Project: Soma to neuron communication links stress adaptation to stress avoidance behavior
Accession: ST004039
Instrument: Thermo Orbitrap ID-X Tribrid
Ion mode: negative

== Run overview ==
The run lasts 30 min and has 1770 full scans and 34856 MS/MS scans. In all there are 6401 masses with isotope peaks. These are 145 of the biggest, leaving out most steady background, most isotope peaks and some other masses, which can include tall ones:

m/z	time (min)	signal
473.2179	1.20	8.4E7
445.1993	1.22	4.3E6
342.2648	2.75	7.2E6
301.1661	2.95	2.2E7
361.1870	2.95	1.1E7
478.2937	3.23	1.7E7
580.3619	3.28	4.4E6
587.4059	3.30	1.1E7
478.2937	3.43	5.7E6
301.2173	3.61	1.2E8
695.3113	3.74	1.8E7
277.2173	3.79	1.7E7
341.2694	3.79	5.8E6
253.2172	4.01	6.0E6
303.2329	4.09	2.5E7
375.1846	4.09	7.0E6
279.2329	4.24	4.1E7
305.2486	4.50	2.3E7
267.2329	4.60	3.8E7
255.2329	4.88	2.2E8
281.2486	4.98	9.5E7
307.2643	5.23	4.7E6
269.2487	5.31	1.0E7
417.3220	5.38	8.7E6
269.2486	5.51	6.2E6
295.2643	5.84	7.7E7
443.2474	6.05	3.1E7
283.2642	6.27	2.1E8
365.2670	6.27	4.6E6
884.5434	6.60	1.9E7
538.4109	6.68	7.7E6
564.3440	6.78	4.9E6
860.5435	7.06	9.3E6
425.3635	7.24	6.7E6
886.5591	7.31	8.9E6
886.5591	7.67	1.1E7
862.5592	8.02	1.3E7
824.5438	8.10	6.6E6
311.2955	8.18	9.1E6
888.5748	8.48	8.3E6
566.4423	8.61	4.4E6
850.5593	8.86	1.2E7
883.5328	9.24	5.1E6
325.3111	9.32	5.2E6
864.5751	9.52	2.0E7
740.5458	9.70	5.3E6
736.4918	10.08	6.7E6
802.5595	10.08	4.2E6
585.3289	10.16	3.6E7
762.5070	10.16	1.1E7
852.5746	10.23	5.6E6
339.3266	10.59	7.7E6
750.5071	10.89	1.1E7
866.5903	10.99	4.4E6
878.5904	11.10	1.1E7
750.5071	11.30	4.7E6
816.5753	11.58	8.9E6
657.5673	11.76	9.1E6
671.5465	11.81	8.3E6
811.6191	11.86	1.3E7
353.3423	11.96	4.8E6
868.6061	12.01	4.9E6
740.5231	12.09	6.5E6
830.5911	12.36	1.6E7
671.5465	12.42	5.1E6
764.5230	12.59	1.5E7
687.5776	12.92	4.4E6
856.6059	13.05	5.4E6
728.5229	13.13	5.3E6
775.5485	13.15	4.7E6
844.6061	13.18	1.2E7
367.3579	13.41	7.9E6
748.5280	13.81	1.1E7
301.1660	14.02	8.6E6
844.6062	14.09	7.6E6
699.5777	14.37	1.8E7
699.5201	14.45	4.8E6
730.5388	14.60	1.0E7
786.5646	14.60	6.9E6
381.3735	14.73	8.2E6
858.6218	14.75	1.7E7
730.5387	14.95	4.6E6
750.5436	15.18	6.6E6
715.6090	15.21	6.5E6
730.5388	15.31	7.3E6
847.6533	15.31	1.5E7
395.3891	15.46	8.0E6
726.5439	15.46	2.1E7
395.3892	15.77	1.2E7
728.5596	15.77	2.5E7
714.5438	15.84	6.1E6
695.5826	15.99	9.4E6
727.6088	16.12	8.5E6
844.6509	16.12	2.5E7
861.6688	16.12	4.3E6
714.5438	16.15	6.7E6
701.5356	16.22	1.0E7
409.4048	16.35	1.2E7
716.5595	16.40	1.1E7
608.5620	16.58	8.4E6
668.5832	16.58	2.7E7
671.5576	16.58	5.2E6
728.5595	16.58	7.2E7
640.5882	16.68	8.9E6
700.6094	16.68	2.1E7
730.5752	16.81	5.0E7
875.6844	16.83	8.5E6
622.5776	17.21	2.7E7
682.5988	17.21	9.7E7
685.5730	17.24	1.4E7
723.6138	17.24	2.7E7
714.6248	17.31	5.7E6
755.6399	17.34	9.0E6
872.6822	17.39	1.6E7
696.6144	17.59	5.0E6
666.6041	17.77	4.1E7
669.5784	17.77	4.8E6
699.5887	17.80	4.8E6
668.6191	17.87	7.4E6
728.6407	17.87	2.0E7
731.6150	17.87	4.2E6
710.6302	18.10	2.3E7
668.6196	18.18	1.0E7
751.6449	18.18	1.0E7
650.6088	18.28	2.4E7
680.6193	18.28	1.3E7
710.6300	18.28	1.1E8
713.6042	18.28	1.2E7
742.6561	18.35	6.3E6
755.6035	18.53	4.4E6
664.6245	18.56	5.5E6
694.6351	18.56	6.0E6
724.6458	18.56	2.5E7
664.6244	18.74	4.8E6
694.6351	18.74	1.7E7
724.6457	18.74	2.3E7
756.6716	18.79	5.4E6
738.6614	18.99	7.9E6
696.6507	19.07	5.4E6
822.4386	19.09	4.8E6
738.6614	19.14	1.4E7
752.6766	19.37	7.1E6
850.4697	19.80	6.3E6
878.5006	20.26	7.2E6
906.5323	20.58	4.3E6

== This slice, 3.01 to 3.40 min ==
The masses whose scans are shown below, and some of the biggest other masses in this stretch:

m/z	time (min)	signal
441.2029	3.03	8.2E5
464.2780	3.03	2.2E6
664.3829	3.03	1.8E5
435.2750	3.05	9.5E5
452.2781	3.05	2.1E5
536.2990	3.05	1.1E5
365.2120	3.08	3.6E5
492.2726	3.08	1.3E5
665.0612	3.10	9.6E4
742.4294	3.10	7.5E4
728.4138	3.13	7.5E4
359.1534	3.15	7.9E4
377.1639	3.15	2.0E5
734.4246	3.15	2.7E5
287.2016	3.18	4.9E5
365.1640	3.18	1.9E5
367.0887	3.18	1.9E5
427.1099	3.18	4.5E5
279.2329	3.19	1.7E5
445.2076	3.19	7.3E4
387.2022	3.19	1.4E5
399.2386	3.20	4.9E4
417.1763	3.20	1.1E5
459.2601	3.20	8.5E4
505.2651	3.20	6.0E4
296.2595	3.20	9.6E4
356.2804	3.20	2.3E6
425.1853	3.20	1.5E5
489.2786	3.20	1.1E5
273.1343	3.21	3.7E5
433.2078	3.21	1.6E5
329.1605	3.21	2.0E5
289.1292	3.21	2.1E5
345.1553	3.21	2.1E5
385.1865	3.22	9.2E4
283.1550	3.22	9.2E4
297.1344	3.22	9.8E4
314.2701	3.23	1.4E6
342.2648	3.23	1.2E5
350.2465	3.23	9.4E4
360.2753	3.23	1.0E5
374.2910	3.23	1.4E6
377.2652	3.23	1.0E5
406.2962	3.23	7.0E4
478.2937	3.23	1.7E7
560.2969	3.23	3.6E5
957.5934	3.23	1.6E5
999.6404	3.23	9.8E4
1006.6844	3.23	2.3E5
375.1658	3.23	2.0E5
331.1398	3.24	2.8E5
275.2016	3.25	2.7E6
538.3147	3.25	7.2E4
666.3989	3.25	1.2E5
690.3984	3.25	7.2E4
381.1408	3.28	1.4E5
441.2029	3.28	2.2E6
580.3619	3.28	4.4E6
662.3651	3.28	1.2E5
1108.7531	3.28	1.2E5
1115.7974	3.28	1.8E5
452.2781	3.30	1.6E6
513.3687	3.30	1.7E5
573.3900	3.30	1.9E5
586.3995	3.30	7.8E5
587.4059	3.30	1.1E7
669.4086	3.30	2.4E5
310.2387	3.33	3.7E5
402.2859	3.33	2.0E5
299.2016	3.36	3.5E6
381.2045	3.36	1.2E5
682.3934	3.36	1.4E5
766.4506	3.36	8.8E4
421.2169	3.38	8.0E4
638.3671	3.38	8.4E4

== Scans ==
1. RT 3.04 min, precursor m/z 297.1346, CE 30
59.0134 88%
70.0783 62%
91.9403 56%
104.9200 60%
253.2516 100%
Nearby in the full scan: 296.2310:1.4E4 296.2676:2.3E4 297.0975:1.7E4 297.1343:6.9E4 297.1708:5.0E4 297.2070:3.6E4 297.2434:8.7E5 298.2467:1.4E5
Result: Best ion formula, uncertain: C15H21O6-. A better scan would help confirm this. The spectrum may be mixed.

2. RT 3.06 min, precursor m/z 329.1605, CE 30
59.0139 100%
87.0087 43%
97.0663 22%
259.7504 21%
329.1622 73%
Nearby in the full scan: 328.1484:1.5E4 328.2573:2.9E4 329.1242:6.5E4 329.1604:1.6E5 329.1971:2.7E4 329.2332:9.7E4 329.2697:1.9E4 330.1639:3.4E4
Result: Best ion formula, uncertain: C16H25O7-. Confidence 0.89. The spectrum may be mixed.
Peak formulas, by exact mass:
m/z 59.0139 C2H3O2-
m/z 87.0087 C3H3O3-
m/z 97.0663 C6H9O-
m/z 329.1622 C16H25O7- (precursor)

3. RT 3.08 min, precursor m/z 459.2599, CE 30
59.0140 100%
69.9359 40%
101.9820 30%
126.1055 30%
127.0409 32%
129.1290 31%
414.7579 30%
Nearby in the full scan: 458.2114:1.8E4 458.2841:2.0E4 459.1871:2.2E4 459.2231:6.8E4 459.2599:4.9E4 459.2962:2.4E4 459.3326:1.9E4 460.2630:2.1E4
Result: Best ion formula, uncertain: C23H39O9-. Another ion of the same compound would help confirm this. Confidence 0.53. The spectrum may be mixed.
Peak formulas, by exact mass:
m/z 59.0140 C2H3O2-
m/z 127.0409 C6H7O3-
m/z 129.1290 C8H17O-

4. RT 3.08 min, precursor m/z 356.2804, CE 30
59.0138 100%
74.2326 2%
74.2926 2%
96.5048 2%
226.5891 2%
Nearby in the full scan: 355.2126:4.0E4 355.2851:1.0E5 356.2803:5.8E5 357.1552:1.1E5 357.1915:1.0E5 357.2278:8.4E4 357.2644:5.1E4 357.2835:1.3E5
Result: Ion formula C20H38NO4-; adduct and structure open. Another ion of the same compound would help confirm this. Confidence 0.98.
Peak formulas, by exact mass:
m/z 59.0138 C2H3O2-

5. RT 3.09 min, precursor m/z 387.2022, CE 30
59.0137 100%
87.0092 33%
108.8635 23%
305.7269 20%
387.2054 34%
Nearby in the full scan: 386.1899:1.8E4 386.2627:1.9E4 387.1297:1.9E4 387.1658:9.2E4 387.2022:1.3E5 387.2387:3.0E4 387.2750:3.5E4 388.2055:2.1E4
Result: Ion formula C19H31O8-; adduct and structure open. Confidence 0.91.
Peak formulas, by exact mass:
m/z 59.0137 C2H3O2-
m/z 87.0092 C3H3O3-
m/z 387.2054 C19H31O8- (precursor)

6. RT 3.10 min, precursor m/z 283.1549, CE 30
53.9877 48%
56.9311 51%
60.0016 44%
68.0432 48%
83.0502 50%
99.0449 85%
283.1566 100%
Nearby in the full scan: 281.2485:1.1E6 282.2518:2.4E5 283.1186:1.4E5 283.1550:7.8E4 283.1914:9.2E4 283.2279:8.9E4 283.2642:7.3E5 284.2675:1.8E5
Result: Best ion formula, uncertain: C15H23O5-. The spectrum may be mixed.

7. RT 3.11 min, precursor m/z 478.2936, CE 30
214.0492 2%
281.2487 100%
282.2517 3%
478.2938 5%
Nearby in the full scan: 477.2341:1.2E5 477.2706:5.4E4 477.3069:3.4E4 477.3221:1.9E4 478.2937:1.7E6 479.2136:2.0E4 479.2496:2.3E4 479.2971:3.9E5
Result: Likely formula C23H46NO7P ([M-H]-, ion C23H45NO7P-). Confidence 1.00.
Peak formulas, by exact mass:
m/z 281.2487 C18H33O2- loss of C5H12NO5P
m/z 478.2938 C23H45NO7P- (precursor)

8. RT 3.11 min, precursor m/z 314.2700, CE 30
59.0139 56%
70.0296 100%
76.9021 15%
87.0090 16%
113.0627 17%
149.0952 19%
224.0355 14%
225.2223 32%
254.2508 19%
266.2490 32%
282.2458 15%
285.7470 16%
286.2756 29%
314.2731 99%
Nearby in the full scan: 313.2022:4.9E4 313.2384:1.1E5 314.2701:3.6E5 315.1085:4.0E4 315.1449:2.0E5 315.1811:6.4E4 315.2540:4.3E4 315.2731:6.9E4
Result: Tentative formulas, best first: C18H36NO3-, score 0.90. The first would be C18H37NO3 as [M-H]-. Under C18H36NO3-: fragment formulas: 286.2756 C17H36NO2-, 266.2490 C17H32NO-, 225.2223 C15H29O-, 87.0090 C3H3O3-, 70.0296 C3H4NO-, 59.0139 C2H3O2-. Mass differences fit CO to 286.2756.

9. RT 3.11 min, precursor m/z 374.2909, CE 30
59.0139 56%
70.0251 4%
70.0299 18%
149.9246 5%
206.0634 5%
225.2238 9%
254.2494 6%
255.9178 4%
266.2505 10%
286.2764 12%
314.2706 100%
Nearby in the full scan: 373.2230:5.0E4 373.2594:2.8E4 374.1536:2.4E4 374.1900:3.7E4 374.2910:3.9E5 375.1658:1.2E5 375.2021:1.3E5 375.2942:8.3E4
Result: Ion formula C20H40NO5-; adduct and structure open. Confidence 1.00.
Peak formulas, by exact mass:
m/z 59.0139 C2H3O2-
m/z 70.0299 C3H4NO-
m/z 254.2494 C16H32NO- loss of C4H8O4
m/z 314.2706 C18H36NO3- loss of C2H4O2

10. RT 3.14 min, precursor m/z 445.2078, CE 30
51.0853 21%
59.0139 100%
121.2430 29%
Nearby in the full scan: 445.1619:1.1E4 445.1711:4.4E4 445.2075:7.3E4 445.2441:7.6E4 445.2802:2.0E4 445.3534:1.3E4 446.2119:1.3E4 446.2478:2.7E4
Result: Best ion formula, uncertain: C21H33O10-. A better scan would help confirm this. Confidence 0.77. The spectrum may be mixed.
Peak formulas, by exact mass:
m/z 59.0139 C2H3O2-

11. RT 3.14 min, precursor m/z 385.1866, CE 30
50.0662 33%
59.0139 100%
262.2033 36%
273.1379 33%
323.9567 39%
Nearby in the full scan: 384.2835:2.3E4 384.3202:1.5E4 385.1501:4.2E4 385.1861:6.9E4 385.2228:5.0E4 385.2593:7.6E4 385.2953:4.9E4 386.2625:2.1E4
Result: Ion formula C19H29O8-; adduct and structure open. A better scan would help confirm this. Much of the strong signal is not assigned to this ion. The spectrum may be mixed.

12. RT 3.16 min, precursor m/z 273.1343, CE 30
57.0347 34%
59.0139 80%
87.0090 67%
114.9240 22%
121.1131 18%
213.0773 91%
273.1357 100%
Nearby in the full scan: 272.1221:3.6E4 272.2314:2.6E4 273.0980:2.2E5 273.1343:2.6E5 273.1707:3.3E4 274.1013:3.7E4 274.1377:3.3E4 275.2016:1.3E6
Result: Ion formula C13H21O6-; adduct and structure open. Confidence 1.00.
Peak formulas, by exact mass:
m/z 57.0347 C3H5O-
m/z 59.0139 C2H3O2-
m/z 87.0090 C3H3O3- loss of C10H18O3
m/z 213.0773 C10H13O5- loss of C3H8O
m/z 273.1357 C13H21O6- (precursor)

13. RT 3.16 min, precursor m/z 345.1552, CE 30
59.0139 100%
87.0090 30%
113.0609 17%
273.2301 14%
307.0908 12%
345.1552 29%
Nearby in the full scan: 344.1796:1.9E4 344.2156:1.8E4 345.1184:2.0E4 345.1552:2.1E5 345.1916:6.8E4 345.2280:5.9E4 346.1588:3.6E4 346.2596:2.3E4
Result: Ion formula C16H25O8-; adduct and structure open. Confidence 0.97.
Peak formulas, by exact mass:
m/z 59.0139 C2H3O2-
m/z 87.0090 C3H3O3-
m/z 113.0609 C6H9O2-
m/z 345.1552 C16H25O8- (precursor)

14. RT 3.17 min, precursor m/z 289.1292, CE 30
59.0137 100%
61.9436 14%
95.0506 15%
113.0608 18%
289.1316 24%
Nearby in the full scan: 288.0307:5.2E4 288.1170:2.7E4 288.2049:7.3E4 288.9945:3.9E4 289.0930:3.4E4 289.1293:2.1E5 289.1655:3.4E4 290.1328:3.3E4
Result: Ion formula C13H21O7-; adduct and structure open. Confidence 0.91.
Peak formulas, by exact mass:
m/z 59.0137 C2H3O2-
m/z 95.0506 C6H7O- loss of C7H14O6
m/z 113.0608 C6H9O2- loss of C7H12O5
m/z 289.1316 C13H21O7- (precursor)

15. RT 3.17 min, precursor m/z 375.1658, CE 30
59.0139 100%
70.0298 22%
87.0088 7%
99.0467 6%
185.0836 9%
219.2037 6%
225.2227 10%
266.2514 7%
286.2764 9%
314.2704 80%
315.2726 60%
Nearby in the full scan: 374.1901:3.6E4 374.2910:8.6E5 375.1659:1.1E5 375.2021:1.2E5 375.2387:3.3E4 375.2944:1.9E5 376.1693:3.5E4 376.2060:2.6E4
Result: Ion formula C17H27O9-; adduct and structure open. A better scan would help confirm this. Much of the strong signal is not assigned to this ion. The spectrum may be mixed.

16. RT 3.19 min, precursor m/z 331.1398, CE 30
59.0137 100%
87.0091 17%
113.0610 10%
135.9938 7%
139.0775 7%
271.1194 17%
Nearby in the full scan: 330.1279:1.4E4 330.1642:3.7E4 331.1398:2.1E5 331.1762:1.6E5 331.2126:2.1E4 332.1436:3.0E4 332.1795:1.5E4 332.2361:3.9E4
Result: Ion formula C15H23O8-; adduct and structure open. Confidence 0.99.
Peak formulas, by exact mass:
m/z 59.0137 C2H3O2-
m/z 87.0091 C3H3O3-
m/z 113.0610 C6H9O2-
m/z 271.1194 C13H19O6- loss of C2H4O2

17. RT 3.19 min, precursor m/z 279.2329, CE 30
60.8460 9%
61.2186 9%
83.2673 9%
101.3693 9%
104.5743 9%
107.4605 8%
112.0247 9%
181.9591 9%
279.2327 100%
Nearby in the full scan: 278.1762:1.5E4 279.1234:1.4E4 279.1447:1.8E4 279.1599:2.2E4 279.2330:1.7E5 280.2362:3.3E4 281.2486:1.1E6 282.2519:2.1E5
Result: Ion formula C18H31O2-; adduct and structure open. Another ion of the same compound would help confirm this.

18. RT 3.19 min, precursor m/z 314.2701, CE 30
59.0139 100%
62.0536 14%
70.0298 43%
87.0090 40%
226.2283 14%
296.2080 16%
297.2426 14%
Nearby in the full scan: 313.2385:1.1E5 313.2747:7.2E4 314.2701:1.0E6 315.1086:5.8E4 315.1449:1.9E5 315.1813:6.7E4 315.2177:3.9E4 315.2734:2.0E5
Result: Comes out with scan 9, and together they fit one molecule, C18H37NO3, as [M+CH3COO]- there and [M-H]- here. The ion is then C18H36NO3-.
Peak formulas, by exact mass:
m/z 59.0139 C2H3O2-
m/z 70.0298 C3H4NO-
m/z 87.0090 C3H3O3-
m/z 297.2426 C18H33O3- loss of NH3

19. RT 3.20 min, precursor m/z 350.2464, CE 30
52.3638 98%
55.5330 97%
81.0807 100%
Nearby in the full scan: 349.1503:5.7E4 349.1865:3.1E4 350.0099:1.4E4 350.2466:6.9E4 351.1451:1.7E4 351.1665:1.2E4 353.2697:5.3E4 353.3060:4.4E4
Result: Comes out with scan 9, and the two masses fit one molecule, C18H37NO3, as [M+CH3COO]- there and [M+Cl]- here. The ion is then C18H37ClNO3-.

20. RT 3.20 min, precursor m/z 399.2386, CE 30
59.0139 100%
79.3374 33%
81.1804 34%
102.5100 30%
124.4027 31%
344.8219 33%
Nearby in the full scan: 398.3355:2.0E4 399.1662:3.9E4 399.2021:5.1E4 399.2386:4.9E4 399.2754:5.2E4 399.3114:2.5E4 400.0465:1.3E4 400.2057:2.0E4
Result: Best ion formula, uncertain: C21H35O7-. A better scan would help confirm this. Much of the strong signal is not assigned to this ion. The spectrum may be mixed.

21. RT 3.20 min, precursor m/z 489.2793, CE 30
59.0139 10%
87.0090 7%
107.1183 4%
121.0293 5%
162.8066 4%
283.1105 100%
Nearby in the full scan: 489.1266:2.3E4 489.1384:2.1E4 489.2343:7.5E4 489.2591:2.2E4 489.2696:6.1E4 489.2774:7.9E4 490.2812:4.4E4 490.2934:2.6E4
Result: No confident match or formula. The spectrum may be mixed.

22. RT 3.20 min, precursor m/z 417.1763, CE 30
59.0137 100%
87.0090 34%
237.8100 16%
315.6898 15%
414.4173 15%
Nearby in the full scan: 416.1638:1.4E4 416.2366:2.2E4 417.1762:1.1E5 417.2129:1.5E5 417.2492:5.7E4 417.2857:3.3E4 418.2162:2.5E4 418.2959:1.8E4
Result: Ion formula C19H29O10-; adduct and structure open. Confidence 0.92.
Peak formulas, by exact mass:
m/z 59.0137 C2H3O2-
m/z 87.0090 C3H3O3-

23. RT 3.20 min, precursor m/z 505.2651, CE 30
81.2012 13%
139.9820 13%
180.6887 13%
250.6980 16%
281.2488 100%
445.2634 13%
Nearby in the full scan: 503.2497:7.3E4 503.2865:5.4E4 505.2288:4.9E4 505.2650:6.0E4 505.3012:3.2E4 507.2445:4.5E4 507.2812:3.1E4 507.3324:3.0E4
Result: Best ion formula, uncertain: C24H41O11-. Another ion of the same compound would help confirm this. Confidence 0.72. The spectrum may be mixed.
Peak formulas, by exact mass:
m/z 281.2488 C18H33O2-

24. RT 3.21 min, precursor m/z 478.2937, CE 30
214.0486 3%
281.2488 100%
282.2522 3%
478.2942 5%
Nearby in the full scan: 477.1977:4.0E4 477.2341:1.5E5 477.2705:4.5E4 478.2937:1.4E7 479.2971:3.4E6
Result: Likely formula C23H46NO7P ([M-H]-, ion C23H45NO7P-). Confidence 1.00. Class: Glycerophospholipids.
Peak formulas, by exact mass:
m/z 281.2488 C18H33O2- loss of C5H12NO5P
m/z 478.2942 C23H45NO7P- (precursor)

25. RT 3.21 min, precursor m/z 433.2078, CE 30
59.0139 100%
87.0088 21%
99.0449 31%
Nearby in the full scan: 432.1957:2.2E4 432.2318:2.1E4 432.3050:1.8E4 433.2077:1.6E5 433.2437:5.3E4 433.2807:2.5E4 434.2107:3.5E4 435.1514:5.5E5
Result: Ion formula C20H33O10-; adduct and structure open. Confidence 0.98.
Peak formulas, by exact mass:
m/z 59.0139 C2H3O2-
m/z 87.0088 C3H3O3-
m/z 99.0449 C5H7O2-

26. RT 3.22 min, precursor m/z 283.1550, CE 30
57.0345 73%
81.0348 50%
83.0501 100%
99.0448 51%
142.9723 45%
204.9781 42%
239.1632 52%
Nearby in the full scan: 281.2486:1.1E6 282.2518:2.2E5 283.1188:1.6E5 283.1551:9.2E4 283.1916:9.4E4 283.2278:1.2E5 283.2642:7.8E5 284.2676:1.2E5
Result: Ion formula C15H23O5-; adduct and structure open. Confidence 0.98.
Peak formulas, by exact mass:
m/z 57.0345 C3H5O-
m/z 81.0348 C5H5O-
m/z 83.0501 C5H7O-
m/z 99.0448 C5H7O2- loss of C10H16O3

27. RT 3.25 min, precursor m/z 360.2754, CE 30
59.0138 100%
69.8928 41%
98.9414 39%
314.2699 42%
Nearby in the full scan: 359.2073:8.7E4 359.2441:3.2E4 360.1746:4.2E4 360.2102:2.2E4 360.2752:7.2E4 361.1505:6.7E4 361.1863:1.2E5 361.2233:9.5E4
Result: Comes out with scan 9, and together they fit one molecule, C18H37NO3, as [M+CH3COO]- there and [M+HCOO]- here. So this ion is probably C19H38NO5-.
Peak formulas, by exact mass:
m/z 59.0138 C2H3O2-
m/z 314.2699 C18H36NO3- loss of CH2O2

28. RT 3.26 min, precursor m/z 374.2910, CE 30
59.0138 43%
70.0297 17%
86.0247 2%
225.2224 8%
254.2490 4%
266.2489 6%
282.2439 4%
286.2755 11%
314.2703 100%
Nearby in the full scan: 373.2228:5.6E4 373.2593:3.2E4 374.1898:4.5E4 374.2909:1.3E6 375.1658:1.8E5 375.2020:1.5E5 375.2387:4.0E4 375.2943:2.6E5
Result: Ion formula C20H40NO5-; adduct and structure open. Confidence 1.00.
Peak formulas, by exact mass:
m/z 59.0138 C2H3O2-
m/z 70.0297 C3H4NO-
m/z 225.2224 C15H29O- loss of C5H11NO4
m/z 266.2489 C17H32NO- loss of C3H8O4
m/z 282.2439 C17H32NO2- loss of C3H8O3
m/z 286.2755 C17H36NO2- loss of C3H4O3
m/z 314.2703 C18H36NO3- loss of C2H4O2

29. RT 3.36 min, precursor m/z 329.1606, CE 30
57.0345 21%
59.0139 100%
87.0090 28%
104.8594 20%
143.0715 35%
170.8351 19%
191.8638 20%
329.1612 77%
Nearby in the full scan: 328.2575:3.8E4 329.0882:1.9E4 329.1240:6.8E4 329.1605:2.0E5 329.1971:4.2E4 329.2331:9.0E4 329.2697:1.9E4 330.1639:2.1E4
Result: Ion formula C16H25O7-; adduct and structure open. Confidence 0.93.
Peak formulas, by exact mass:
m/z 57.0345 C3H5O-
m/z 59.0139 C2H3O2-
m/z 87.0090 C3H3O3-
m/z 143.0715 C7H11O3- loss of C9H14O4
m/z 329.1612 C16H25O7- (precursor)

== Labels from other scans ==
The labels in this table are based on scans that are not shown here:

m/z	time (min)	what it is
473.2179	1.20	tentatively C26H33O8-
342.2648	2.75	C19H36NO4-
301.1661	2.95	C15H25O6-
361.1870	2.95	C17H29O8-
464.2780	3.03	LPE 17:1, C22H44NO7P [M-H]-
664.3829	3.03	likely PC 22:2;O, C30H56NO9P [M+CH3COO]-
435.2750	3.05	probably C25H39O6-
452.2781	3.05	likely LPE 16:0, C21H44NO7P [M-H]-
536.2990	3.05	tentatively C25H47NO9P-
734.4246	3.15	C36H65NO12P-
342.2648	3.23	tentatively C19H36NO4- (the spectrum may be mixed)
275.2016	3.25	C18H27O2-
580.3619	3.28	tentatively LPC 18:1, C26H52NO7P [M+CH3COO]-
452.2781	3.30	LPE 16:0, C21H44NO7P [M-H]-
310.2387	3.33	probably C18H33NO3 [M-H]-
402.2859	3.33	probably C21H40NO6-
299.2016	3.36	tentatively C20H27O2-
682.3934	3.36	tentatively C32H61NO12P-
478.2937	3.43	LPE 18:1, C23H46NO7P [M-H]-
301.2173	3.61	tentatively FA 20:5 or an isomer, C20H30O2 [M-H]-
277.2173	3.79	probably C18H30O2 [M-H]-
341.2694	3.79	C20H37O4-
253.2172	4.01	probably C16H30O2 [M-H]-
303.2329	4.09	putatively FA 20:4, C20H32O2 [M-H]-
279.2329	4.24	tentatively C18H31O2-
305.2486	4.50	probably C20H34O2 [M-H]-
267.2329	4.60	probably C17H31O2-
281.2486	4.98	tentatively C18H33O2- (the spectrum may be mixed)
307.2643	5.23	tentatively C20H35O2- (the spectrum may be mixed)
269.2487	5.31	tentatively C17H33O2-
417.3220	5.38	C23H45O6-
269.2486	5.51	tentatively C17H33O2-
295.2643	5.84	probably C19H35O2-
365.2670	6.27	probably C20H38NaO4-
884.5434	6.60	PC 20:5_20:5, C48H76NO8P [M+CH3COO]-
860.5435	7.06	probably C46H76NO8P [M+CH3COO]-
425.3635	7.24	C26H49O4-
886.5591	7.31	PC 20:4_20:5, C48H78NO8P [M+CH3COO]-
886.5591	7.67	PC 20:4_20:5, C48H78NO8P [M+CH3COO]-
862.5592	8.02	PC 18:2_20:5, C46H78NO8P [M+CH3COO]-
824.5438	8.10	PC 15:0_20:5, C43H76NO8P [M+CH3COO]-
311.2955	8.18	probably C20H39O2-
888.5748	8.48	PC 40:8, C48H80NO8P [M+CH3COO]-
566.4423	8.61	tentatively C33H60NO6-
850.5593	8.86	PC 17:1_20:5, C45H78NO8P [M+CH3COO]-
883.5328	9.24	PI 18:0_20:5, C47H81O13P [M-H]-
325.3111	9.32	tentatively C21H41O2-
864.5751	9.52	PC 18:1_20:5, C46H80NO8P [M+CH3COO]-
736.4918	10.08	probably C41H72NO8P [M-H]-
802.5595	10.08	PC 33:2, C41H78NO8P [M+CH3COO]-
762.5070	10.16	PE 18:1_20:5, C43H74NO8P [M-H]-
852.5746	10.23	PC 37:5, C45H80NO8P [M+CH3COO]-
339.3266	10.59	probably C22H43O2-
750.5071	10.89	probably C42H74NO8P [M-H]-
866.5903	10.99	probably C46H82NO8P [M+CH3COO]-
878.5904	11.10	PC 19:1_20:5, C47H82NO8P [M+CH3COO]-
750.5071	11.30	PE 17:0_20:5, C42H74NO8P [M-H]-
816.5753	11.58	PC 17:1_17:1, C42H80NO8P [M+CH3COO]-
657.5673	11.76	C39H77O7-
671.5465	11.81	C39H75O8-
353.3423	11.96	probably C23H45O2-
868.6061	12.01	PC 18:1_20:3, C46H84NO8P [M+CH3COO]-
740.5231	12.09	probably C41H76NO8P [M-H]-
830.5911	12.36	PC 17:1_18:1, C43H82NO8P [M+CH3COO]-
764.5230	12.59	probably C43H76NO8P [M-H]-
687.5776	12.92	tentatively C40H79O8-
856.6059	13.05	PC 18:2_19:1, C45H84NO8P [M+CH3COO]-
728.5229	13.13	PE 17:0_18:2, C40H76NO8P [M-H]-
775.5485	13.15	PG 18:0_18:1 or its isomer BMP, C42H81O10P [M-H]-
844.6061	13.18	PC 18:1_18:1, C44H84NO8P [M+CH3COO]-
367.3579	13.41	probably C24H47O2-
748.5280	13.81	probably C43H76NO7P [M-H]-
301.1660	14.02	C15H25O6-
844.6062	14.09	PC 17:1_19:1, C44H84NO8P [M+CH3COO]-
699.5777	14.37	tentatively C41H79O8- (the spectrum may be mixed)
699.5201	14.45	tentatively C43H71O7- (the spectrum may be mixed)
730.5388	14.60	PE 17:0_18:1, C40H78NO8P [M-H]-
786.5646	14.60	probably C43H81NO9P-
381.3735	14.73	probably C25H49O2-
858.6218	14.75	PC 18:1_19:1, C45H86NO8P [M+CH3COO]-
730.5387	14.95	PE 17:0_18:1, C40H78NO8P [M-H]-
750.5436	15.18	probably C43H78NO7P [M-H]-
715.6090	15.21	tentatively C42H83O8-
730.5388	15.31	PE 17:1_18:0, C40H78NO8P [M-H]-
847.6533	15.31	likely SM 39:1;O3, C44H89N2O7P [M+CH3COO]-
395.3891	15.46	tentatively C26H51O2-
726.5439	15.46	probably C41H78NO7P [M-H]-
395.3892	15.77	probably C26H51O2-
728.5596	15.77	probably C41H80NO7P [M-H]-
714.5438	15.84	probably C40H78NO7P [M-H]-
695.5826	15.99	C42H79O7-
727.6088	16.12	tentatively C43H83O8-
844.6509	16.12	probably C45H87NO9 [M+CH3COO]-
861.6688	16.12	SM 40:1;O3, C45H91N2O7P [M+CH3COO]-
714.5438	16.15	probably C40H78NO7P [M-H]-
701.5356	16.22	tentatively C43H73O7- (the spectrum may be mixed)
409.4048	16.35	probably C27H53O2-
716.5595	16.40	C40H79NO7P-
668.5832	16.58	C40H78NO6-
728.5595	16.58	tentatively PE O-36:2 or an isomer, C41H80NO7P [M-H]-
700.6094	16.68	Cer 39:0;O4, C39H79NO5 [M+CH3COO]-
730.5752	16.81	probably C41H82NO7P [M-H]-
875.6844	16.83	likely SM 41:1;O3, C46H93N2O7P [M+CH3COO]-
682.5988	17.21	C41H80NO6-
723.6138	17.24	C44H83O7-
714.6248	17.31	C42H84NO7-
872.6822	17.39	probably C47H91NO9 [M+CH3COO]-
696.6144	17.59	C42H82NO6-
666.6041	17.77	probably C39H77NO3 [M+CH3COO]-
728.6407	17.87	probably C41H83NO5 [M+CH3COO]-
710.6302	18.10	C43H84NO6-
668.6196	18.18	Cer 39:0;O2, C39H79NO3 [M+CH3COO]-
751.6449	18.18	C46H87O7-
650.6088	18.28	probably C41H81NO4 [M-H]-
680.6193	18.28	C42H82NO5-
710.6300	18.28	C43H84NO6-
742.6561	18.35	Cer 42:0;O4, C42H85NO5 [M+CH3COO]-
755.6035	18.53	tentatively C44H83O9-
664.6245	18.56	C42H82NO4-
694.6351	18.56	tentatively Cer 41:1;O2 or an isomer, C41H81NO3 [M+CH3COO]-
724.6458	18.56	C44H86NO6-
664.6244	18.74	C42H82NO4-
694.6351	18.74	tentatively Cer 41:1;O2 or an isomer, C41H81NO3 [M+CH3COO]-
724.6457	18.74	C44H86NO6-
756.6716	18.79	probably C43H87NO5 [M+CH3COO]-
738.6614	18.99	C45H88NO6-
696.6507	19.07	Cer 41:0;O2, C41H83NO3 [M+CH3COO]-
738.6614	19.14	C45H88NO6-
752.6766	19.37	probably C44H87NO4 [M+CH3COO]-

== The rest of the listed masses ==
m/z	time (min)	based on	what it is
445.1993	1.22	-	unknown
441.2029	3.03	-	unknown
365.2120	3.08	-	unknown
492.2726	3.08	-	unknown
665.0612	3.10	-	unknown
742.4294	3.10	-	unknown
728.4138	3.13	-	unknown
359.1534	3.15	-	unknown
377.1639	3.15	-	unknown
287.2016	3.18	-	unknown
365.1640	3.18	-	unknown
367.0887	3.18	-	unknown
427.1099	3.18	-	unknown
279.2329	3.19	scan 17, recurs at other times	probably C18H31O2- (perhaps background, or a peak's tail)
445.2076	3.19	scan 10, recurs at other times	tentatively C21H33O10- (the spectrum may be mixed) (perhaps background, or a peak's tail)
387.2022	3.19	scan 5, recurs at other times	C19H31O8- (perhaps background, or a peak's tail)
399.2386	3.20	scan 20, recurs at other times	tentatively C21H35O7- (the spectrum may be mixed) (perhaps background, or a peak's tail)
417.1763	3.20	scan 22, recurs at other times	C19H29O10- (perhaps background, or a peak's tail)
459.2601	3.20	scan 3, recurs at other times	tentatively C23H39O9- (the spectrum may be mixed) (perhaps background, or a peak's tail)
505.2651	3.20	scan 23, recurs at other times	tentatively C24H41O11- (the spectrum may be mixed) (perhaps background, or a peak's tail)
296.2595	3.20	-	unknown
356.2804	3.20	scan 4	probably C20H38NO4-
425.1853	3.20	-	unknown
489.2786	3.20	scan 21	unknown
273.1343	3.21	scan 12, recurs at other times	C13H21O6- (perhaps background, or a peak's tail)
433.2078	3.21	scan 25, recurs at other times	C20H33O10- (perhaps background, or a peak's tail)
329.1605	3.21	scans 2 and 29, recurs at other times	tentatively C16H25O7- (the spectrum may be mixed) (perhaps background, or a peak's tail)
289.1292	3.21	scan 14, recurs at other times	C13H21O7- (perhaps background, or a peak's tail)
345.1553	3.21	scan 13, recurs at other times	C16H25O8- (perhaps background, or a peak's tail)
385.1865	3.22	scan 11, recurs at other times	probably C19H29O8- (the spectrum may be mixed) (perhaps background, or a peak's tail)
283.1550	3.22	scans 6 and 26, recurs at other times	tentatively C15H23O5- (the spectrum may be mixed) (perhaps background, or a peak's tail)
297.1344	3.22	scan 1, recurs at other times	tentatively C15H21O6- (the spectrum may be mixed) (perhaps background, or a peak's tail)
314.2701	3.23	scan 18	probably C18H36NO3-, which with 360.2753, 350.2465 and 377.2652 fits [M-H]- of C18H37NO3
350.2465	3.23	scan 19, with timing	probably [M+Cl]- of the molecule that gives 314.2701 (C18H37NO3)
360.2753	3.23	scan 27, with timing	probably [M+HCOO]- of the molecule that gives 314.2701 (C18H37NO3)
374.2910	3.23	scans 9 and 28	C20H40NO5-
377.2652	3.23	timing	probably [M+NO3]- of the molecule that gives 314.2701 (C18H37NO3)
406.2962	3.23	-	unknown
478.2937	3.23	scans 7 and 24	probably C23H46NO7P [M-H]-
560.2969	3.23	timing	probably [M-H+CH3COONa]- of the molecule that gives 478.2937 (C23H46NO7P)
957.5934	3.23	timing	probably [2M-H]- of the molecule that gives 478.2937 (C23H46NO7P)
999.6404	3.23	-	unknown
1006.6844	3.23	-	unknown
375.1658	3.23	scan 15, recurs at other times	probably C17H27O9- (the spectrum may be mixed) (perhaps background, or a peak's tail)
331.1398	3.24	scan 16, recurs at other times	C15H23O8- (perhaps background, or a peak's tail)
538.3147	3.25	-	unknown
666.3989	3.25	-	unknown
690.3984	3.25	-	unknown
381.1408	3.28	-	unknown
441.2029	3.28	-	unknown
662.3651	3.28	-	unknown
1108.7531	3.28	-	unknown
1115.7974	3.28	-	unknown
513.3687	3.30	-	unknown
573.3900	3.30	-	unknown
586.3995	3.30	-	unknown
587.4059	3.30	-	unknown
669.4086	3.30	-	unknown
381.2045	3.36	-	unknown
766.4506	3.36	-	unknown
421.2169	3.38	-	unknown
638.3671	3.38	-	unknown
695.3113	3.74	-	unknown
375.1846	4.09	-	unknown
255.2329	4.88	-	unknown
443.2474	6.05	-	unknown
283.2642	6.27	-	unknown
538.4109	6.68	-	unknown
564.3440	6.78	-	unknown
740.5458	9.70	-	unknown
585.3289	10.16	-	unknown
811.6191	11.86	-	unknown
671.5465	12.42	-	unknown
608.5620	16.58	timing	probably [M-H]- of the molecule that gives 668.5832 (C38H75NO4)
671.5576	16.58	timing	probably [M+NO3]- of the molecule that gives 668.5832 (C38H75NO4)
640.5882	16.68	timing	probably [M-H]- of the molecule that gives 700.6094 (Cer 39:0;O4)
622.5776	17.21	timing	probably [M-H]- of the molecule that gives 682.5988 (C39H77NO4)
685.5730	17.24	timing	probably [M+NO3]- of the molecule that gives 682.5988 (C39H77NO4)
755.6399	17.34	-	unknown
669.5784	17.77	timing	probably [M+NO3]- of the molecule that gives 666.6041 (C39H77NO3)
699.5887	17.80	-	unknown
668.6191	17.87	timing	probably [M-H]- of the molecule that gives 728.6407 (C41H83NO5)
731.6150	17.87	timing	probably [M+NO3]- of the molecule that gives 728.6407 (C41H83NO5)
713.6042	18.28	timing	probably [M+NO3]- of the molecule that gives 650.6088 (C41H81NO4)
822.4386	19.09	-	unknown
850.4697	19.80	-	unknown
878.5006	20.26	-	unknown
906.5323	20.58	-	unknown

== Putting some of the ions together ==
- At 3.23 min, 3 masses probably come from one molecule, C23H46NO7P: 478.2937 [M-H]-, 560.2969 [M-H+CH3COONa]- and 957.5934 [2M-H]-.
- At 3.23 min, 4 masses probably come from one molecule, C18H37NO3: 314.2701 [M-H]-, 360.2753 [M+HCOO]-, 350.2465 [M+Cl]- and 377.2652 [M+NO3]-.
- At 16.58 min, 3 masses probably come from one molecule, C38H75NO4: 668.5832 [M+CH3COO]-, 608.5620 [M-H]- and 671.5576 [M+NO3]-.
- At 16.68 min, 2 masses probably come from one molecule, Cer 39:0;O4 (C39H79NO5): 700.6094 [M+CH3COO]- and 640.5882 [M-H]-.
- At 17.21 min, 3 masses probably come from one molecule, C39H77NO4: 682.5988 [M+CH3COO]-, 622.5776 [M-H]- and 685.5730 [M+NO3]-.
- At 17.77 min, 2 masses probably come from one molecule, C39H77NO3: 666.6041 [M+CH3COO]- and 669.5784 [M+NO3]-.
- At 17.87 min, 3 masses probably come from one molecule, C41H83NO5: 728.6407 [M+CH3COO]-, 668.6191 [M-H]- and 731.6150 [M+NO3]-.
- At 18.28 min, 2 masses probably come from one molecule, C41H81NO4: 650.6088 [M-H]- and 713.6042 [M+NO3]-.